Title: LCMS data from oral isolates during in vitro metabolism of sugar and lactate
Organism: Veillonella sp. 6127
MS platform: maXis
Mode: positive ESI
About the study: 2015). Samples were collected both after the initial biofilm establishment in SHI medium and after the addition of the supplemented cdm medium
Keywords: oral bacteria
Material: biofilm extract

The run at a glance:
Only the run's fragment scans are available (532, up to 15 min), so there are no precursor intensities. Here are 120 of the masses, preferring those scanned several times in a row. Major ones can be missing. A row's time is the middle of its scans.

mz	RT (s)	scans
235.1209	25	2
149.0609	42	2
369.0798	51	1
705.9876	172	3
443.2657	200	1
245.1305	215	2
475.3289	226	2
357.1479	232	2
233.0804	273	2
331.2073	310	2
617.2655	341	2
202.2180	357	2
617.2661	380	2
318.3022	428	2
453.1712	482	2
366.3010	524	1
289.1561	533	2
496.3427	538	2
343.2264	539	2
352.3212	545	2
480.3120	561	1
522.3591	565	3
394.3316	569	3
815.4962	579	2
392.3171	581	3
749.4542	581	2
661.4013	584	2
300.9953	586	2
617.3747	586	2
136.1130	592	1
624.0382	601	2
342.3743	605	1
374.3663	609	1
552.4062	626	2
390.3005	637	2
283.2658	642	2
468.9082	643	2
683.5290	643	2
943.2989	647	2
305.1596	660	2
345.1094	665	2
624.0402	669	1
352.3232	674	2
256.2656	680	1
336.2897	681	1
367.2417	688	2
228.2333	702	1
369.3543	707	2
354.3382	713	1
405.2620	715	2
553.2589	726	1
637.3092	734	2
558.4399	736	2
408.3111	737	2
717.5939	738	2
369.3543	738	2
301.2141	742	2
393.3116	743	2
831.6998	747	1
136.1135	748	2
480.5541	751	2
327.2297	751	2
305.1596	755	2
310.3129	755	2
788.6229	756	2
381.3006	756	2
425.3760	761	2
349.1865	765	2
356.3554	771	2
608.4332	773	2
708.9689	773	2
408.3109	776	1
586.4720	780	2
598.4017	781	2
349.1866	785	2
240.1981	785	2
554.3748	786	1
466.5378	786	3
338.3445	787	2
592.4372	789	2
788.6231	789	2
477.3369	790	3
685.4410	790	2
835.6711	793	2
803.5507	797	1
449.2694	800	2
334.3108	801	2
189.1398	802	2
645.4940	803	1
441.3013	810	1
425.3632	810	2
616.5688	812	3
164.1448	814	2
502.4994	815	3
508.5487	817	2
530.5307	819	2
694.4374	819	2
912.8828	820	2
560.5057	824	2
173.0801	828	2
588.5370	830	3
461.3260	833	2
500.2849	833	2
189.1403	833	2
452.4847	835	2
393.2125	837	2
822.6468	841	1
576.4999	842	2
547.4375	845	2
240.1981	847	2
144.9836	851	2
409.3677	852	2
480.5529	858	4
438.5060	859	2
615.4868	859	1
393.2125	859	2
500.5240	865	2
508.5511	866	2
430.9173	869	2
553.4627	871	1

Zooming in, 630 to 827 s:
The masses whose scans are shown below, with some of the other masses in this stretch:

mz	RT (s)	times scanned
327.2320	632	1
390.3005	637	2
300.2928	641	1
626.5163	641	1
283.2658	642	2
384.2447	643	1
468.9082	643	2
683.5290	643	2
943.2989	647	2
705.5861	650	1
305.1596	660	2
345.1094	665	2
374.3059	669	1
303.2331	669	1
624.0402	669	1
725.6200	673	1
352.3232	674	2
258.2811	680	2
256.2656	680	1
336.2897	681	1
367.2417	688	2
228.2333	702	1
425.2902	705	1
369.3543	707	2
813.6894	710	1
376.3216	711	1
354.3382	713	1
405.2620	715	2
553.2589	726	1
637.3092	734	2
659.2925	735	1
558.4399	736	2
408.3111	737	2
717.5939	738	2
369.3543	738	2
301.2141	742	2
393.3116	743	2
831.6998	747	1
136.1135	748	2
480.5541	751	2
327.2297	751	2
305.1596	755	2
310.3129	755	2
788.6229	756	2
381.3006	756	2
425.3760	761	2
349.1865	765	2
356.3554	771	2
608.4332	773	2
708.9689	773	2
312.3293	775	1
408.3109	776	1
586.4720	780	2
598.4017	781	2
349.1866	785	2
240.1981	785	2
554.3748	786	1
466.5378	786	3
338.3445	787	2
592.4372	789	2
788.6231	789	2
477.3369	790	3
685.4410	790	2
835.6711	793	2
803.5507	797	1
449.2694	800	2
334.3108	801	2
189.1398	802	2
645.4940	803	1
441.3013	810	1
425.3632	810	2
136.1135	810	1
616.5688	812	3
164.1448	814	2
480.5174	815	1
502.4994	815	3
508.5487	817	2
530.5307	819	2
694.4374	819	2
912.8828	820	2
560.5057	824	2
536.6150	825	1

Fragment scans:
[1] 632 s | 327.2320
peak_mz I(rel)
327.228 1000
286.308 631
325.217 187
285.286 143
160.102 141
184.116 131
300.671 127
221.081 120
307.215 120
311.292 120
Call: Composition C20H32NaO2+; not identified further. Another ion of the same compound would help confirm this. Some main peaks are unassigned, so the spectrum may be mixed.

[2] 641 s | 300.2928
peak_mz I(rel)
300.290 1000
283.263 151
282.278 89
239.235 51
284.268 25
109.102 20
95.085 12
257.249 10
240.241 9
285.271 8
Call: [M+H]+ of C18H37NO2; a weak lead is Palmitoylethanolamide, CCCCCCCCCCCCCCCC(=O)NCCO or something close to it. Confidence 0.69. Likely class: Organonitrogen compounds.
Annotated peaks: 300.290 = C18H38NO2+ (precursor) | 283.263 = C18H35O2+ loss of NH3 | 282.278 = C18H36NO+ loss of H2O | 257.249 = C16H33O2+ loss of C2H5N | 239.235 = C16H31O+ loss of C2H7NO | 109.102 = C8H13+ | 95.085 = C7H11+

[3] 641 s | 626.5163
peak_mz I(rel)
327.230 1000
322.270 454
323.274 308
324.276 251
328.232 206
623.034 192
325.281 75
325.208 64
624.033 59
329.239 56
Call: Ion formula probably C40H68NO4+. Another ion of the same compound would help confirm this. Confidence 0.57.
Annotated peaks: 327.230 = C22H31O2+ | 323.274 = C24H35+ | 322.270 = C20H36NO2+

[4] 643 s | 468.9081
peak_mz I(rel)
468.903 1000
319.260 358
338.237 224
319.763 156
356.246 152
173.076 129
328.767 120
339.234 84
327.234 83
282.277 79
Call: No formula scored well. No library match.

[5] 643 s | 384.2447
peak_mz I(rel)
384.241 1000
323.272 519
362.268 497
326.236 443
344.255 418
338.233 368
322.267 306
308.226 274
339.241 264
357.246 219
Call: No formula scored well. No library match.

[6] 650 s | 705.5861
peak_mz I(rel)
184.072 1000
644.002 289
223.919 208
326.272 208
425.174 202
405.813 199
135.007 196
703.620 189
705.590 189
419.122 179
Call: Ion formula probably C39H82N2O6P+. This scan alone may not settle the call. Some main peaks are unassigned, so the spectrum may be mixed.

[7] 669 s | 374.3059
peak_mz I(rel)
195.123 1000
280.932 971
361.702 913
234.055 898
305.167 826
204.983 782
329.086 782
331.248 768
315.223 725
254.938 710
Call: Ion formula probably C22H41NNaO2+. Another ion of the same compound would help confirm this.

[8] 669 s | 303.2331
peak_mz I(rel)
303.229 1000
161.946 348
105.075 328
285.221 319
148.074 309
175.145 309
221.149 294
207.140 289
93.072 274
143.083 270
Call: Ion formula probably C20H31O2+. Some main peaks are unassigned, so the spectrum may be mixed.

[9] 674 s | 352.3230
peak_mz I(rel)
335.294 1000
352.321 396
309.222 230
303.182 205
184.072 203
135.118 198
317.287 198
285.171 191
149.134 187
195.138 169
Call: Ion formula probably C22H42NO2+. Confidence 0.58.
Annotated peaks: 352.321 = C22H42NO2+ (precursor) | 335.294 = C22H39O2+ loss of NH3 | 317.287 = C22H37O+ loss of H2O + NH3 | 195.138 = C12H19O2+ loss of C10H23N | 149.134 = C11H17+ | 135.118 = C10H15+

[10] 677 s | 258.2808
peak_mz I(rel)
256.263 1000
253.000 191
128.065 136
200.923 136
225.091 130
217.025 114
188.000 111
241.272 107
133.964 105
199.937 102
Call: Ion formula probably C16H36NO+. This scan alone may not settle the call.

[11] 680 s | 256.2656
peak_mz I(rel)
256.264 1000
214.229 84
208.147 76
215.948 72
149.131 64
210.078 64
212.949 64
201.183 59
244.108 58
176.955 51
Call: Ion formula probably C16H34NO+. This scan alone may not settle the call.

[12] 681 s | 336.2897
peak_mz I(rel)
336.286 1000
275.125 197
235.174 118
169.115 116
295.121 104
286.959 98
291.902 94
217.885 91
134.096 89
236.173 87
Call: Composition C19H39NNaO2+; not identified further. Another ion of the same compound would help confirm this.

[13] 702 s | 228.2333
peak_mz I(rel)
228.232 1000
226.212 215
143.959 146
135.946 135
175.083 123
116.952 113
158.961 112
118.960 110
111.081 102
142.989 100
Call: Ion formula probably C14H30NO+. This scan alone may not settle the call.

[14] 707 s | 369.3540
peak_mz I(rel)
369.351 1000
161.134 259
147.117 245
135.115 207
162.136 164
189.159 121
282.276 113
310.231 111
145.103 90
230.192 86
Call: Composition C27H45+; not identified further. This scan alone may not settle the call.

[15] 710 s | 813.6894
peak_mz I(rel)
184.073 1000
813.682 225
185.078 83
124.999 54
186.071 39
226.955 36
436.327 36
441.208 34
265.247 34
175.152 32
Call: Likely the lipid SM 42:2;O2 (C47H93N2O6P, [M+H]+). Confidence 0.88.
Annotated peaks: 184.073 = C5H15NO4P+

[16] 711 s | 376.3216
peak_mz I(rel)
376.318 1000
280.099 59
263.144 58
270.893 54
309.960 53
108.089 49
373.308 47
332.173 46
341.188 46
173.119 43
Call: Ion formula probably C24H42NO2+. This scan alone may not settle the call.

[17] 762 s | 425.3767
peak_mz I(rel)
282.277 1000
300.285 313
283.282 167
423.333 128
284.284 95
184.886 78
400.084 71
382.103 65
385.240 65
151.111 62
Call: C25H49N2O3+; most likely C25H48N2O3 as [M+H]+. No structure assigned. This scan alone may not settle the call. Confidence 0.72.
Annotated peaks: 282.277 = C18H36NO+ loss of C7H13NO2 | 151.111 = C10H15O+

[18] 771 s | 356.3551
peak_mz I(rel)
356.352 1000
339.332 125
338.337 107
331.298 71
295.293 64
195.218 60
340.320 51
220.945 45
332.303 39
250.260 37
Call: Ion formula probably C22H46NO2+.

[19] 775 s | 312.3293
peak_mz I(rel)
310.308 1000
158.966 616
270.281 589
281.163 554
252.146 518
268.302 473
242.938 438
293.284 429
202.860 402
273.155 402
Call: Ion formula probably C20H42NO+. This scan alone may not settle the call.

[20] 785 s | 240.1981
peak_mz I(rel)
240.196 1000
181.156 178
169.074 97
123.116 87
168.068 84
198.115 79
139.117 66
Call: Ion formula probably C14H26NO2+. This scan alone may not settle the call.

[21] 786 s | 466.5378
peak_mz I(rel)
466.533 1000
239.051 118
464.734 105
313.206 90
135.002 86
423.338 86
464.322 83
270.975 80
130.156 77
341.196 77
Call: Ion formula probably C32H68N+. This scan alone may not settle the call.

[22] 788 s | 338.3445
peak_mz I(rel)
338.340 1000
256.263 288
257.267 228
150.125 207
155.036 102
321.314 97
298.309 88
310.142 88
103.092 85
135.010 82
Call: Ion formula probably C22H44NO+. This scan alone may not settle the call.

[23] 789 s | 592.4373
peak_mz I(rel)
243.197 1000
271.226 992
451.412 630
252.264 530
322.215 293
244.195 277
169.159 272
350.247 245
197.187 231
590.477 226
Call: Ion formula probably C31H63NO7P+. Confidence 0.54.
Annotated peaks: 451.412 = C29H55O3+ loss of C2H8NO4P | 350.247 = C17H37NO4P+ | 271.226 = C16H31O3+ | 243.197 = C14H27O3+ | 169.159 = C11H21O+

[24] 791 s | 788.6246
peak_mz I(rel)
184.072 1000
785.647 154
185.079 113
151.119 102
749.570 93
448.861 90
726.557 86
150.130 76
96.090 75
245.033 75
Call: Likely the lipid PC 36:1 (C44H86NO8P, [M+H]+). Confidence 0.74.
Annotated peaks: 185.079 = C9H13O4+ | 184.072 = C5H15NO4P+

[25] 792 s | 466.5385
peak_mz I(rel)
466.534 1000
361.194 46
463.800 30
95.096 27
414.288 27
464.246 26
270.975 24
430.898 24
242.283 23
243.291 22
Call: Ion formula probably C32H68N+. This scan alone may not settle the call.

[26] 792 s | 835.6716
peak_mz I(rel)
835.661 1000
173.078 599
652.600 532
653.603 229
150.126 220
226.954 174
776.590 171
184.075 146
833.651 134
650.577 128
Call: Ion formula probably C47H93N2NaO6P+. Another ion of the same compound would help confirm this.

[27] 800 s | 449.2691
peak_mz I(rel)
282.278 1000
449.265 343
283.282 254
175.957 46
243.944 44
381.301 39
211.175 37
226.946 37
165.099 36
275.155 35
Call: Ion formula probably C25H41N2OS2+. This scan alone may not settle the call. Confidence 0.69.
Annotated peaks: 449.265 = C25H41N2OS2+ (precursor) | 282.278 = C18H36NO+ loss of C7H5NS2
Possible structures for C25H40N2OS2 [M+H]+ (probability): CCCCCCCCCCCCCCCC(=O)NCCSc1nc2ccccc2s1 (in silico) (0.13) | not listed (0.87)

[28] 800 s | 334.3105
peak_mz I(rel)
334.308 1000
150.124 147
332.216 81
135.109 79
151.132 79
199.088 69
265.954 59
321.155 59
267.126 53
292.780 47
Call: Ion formula probably C20H41NNaO+. Another ion of the same compound would help confirm this.

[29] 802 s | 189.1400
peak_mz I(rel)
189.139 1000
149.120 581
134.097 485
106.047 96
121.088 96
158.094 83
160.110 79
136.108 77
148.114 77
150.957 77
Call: Composition C12H17N2+; not identified further. This scan alone may not settle the call. Confidence 0.97.
Annotated peaks: 189.139 = C12H17N2+ (precursor) | 160.110 = C11H14N+ loss of CH3N | 148.114 = C10H14N+ loss of C2H3N | 134.097 = C9H12N+ loss of C3H5N

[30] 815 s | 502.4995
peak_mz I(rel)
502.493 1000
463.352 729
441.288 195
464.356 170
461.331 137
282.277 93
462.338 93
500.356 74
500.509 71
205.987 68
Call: Ion formula probably C32H65NNaO+. Another ion of the same compound would help confirm this. Some main peaks are unassigned, so the spectrum may be mixed.

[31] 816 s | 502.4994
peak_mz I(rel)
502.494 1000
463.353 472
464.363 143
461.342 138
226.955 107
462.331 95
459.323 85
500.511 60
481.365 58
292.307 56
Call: Ion formula probably C32H65NNaO+. Another ion of the same compound would help confirm this.

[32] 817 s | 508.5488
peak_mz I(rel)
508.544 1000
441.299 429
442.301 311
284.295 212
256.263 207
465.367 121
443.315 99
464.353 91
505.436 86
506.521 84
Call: Ion formula probably C34H70NO+. This scan alone may not settle the call.

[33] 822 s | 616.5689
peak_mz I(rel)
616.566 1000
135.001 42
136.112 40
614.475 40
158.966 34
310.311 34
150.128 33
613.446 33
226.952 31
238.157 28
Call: Ion formula probably C38H75NNaO3+. Another ion of the same compound would help confirm this.

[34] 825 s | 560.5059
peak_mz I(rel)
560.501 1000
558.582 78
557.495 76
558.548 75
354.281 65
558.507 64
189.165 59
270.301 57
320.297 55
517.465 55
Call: Composition C34H67NNaO3+; not identified further. Another ion of the same compound would help confirm this.

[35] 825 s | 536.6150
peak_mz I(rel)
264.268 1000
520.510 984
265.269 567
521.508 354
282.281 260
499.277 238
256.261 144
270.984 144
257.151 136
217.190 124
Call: Ion formula probably C37H78N+. Some main peaks are unassigned, so the spectrum may be mixed.

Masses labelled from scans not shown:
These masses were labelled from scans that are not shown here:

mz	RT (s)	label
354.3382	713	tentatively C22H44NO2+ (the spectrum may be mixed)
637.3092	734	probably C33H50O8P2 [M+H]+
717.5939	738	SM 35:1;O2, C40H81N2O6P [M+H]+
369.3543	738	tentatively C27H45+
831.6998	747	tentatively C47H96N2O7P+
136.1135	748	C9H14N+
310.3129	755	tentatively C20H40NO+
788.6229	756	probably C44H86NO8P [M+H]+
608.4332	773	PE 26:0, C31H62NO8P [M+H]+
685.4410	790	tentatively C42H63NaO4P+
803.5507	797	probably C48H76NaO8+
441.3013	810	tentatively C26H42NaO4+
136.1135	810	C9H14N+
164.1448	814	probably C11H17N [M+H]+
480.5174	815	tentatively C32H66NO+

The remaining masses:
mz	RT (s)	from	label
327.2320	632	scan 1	probably C20H32NaO2+ (the spectrum may be mixed)
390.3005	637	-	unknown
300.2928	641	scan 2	tentatively Palmitoylethanolamide or an isomer, C18H37NO2 [M+H]+
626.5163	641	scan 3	tentatively C40H68NO4+
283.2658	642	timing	probably [M+H-NH3]+ of the molecule that gives 300.2928 (tentatively Palmitoylethanolamide or an isomer)
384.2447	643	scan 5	unknown
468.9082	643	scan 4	unknown
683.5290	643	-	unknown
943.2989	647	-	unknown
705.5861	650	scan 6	tentatively C39H82N2O6P+ (the spectrum may be mixed)
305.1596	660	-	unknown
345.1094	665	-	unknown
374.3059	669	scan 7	tentatively C22H41NNaO2+
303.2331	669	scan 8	tentatively C20H31O2+ (the spectrum may be mixed)
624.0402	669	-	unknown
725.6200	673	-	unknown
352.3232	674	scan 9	tentatively C22H42NO2+
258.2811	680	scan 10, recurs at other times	tentatively C16H36NO+ (perhaps background, or a peak's tail)
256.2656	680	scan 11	tentatively C16H34NO+
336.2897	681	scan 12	probably C19H39NNaO2+
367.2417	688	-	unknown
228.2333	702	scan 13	tentatively C14H30NO+
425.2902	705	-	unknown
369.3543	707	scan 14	probably C27H45+
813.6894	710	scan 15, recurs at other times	likely SM 42:2;O2, C47H93N2O6P [M+H]+ (perhaps background, or a peak's tail)
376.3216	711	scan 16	tentatively C24H42NO2+
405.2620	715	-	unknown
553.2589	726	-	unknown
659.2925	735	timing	probably [M+Na]+ of the molecule that gives 637.3092 (C33H50O8P2)
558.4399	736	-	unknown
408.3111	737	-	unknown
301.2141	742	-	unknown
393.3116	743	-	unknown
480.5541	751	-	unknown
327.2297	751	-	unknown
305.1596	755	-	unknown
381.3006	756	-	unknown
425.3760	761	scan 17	probably C25H48N2O3 [M+H]+
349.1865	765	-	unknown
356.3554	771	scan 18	tentatively C22H46NO2+
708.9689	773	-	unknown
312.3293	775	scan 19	tentatively C20H42NO+
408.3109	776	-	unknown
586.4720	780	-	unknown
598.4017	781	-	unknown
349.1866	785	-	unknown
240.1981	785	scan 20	tentatively C14H26NO2+
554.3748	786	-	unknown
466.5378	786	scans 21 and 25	tentatively C32H68N+
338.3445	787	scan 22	tentatively C22H44NO+
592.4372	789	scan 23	tentatively C31H63NO7P+
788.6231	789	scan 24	likely PC 36:1, C44H86NO8P [M+H]+
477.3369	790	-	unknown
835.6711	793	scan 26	tentatively C47H93N2NaO6P+
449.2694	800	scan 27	tentatively C25H41N2OS2+
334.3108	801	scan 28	tentatively C20H41NNaO+
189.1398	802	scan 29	probably C12H17N2+
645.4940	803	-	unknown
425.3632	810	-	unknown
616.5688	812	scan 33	tentatively C38H75NNaO3+
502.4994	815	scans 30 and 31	tentatively C32H65NNaO+ (the spectrum may be mixed)
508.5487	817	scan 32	tentatively C34H70NO+
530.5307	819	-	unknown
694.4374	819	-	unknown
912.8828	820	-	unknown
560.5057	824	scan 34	probably C34H67NNaO3+
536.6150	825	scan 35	tentatively C37H78N+ (the spectrum may be mixed)

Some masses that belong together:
- At 641 s, 2 masses probably come from one molecule, tentatively Palmitoylethanolamide or an isomer (C18H37NO2): 300.2928 [M+H]+ and 283.2658 [M+H-NH3]+.
- At 734 s, 2 masses probably come from one molecule, C33H50O8P2: 637.3092 [M+H]+ and 659.2925 [M+Na]+.